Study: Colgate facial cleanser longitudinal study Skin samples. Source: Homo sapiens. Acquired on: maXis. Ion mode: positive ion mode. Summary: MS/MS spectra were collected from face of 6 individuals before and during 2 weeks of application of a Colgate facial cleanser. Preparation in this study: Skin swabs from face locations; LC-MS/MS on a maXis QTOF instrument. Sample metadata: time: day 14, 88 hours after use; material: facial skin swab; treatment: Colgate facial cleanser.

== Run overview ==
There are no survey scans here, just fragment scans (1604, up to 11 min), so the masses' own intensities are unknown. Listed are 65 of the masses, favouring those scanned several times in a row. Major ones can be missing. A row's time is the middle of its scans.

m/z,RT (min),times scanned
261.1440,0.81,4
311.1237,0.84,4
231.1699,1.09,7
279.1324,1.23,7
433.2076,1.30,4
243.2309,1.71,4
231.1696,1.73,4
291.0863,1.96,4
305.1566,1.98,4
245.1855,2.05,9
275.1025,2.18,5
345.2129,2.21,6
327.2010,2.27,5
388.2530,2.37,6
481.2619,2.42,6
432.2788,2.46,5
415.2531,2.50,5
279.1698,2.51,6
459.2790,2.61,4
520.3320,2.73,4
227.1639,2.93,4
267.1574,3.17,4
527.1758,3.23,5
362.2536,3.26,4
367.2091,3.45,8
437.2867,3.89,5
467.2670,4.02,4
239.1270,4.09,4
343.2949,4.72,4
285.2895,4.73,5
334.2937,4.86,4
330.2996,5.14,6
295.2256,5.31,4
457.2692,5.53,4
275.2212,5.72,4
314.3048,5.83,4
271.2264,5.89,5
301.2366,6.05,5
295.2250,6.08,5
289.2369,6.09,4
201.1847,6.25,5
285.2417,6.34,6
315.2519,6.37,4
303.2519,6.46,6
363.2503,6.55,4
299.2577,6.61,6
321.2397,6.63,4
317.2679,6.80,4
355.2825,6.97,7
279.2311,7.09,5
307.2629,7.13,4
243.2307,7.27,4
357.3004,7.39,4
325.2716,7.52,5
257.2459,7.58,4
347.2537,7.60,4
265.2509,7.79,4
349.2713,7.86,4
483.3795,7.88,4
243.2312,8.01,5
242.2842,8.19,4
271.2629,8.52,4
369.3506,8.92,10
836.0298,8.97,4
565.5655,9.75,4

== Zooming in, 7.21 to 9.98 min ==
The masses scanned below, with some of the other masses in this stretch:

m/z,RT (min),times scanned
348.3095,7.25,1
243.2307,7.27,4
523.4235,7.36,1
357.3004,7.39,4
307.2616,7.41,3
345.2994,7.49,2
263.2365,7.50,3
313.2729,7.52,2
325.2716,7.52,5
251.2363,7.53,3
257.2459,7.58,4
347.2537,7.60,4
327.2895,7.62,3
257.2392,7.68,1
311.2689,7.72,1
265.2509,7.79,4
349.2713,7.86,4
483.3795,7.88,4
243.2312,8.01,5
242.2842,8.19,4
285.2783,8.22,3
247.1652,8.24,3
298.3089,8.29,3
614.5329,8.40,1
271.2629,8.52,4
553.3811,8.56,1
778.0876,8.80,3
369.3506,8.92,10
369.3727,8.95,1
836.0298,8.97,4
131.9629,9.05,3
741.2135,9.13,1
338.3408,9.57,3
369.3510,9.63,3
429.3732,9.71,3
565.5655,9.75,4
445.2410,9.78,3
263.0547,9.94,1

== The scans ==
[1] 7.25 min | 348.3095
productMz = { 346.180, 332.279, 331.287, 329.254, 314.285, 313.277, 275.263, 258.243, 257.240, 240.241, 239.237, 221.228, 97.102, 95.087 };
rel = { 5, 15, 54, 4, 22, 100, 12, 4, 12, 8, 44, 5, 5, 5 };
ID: The ion is C19H42NO4+. This scan alone may not settle the call.

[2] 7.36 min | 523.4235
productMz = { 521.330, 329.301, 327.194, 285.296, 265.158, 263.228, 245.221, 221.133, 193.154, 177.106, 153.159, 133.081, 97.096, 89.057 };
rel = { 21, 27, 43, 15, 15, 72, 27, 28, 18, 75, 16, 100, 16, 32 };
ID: Tentative composition C28H59O8+. This scan alone may not settle the call. Much of the strong signal is not assigned to this ion.

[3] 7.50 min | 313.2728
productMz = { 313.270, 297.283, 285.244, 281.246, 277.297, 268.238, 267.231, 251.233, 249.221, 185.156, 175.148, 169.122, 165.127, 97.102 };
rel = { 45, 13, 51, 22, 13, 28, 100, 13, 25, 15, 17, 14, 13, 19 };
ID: The ion is C19H37O3+. Estimated probability 0.91.

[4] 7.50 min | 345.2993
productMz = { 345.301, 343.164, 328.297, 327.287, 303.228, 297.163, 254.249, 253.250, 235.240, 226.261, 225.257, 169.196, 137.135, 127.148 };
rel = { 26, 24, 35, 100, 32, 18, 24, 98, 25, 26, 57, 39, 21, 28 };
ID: Losses from the precursor: H2O to 327.287. Tentatively the lipid MG 17:0 (C20H40O4, [M+H]+). Estimated probability 0.57.

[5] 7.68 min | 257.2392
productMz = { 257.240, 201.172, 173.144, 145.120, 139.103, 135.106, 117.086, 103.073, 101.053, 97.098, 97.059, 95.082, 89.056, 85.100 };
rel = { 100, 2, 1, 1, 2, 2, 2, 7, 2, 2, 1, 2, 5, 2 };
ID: No confident formula. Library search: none.

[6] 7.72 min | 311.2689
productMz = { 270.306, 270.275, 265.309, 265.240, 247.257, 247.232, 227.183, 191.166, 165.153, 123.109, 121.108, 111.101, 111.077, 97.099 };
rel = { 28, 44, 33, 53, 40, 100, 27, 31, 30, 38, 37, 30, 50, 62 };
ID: No confident formula. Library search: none.

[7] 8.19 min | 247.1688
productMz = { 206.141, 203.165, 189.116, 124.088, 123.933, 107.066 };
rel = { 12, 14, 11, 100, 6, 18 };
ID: The ion is C16H23O2+. This scan alone may not settle the call. Estimated probability 0.94.

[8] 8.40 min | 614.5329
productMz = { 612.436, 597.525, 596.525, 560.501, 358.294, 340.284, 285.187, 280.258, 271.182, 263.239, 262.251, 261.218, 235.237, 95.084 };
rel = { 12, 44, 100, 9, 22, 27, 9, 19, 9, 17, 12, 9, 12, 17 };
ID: The ion is C36H72NO6+. Estimated probability 0.94.

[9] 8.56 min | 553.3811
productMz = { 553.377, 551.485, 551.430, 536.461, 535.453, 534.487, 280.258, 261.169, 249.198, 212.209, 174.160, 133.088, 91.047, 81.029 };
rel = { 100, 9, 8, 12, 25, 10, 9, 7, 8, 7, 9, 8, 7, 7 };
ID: Fragments with one fitting formula: 174.160 C8H20N3O+. No confident formula. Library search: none.

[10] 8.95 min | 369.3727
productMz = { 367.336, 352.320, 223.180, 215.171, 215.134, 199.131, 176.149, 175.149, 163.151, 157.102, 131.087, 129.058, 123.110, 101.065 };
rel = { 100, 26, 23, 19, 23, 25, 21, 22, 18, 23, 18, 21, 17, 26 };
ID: Fragments with one fitting formula: 157.102 C12H13+, 131.087 C10H11+. No confident formula. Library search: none.

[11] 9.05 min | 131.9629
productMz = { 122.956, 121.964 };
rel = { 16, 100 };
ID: Reads as inorganic or metal-containing ion. This scan alone may not settle the call. Estimated probability 0.70.

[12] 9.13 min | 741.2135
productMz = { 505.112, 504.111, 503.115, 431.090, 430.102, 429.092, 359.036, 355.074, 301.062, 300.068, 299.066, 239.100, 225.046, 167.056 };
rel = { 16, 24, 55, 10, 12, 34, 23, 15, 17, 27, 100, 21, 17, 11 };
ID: Tentative formulas, best first: C33H42O17P+, score 0.21. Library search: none.

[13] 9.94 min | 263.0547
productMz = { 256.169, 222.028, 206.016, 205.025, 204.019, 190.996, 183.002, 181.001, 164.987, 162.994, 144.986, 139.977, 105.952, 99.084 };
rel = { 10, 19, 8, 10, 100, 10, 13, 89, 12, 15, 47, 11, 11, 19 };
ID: Reads as metal adduct ion. Estimated probability 0.64.

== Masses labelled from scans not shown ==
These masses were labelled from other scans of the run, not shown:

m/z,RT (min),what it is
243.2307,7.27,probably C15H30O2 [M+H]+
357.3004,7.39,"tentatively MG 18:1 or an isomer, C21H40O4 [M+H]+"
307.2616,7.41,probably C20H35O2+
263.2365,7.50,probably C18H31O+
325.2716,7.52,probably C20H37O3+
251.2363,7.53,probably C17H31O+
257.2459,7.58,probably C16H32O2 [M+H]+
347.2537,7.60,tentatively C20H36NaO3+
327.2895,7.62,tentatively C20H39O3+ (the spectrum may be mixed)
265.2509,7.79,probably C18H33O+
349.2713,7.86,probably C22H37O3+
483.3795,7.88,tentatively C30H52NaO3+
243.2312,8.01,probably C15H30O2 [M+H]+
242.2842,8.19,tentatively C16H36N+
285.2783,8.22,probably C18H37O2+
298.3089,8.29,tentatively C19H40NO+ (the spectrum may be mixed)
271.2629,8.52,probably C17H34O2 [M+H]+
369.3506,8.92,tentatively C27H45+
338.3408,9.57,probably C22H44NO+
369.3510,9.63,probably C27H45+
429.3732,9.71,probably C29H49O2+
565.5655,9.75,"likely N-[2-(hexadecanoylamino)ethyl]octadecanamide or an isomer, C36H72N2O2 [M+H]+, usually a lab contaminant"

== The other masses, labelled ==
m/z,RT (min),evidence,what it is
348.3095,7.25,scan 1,probably C19H42NO4+
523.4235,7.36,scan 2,tentatively C28H59O8+ (the spectrum may be mixed)
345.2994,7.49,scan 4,"tentatively MG 17:0, C20H40O4 [M+H]+"
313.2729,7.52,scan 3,C19H37O3+
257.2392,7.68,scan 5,unlabelled
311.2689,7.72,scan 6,unlabelled
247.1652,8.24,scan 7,probably C16H23O2+
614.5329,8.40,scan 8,C36H72NO6+
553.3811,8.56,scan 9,unlabelled
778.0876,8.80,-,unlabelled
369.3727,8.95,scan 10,unlabelled
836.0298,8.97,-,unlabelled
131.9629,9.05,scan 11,probably an inorganic or metal-containing ion
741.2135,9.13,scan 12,unlabelled
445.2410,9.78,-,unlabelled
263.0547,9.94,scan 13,probably a metal adduct ion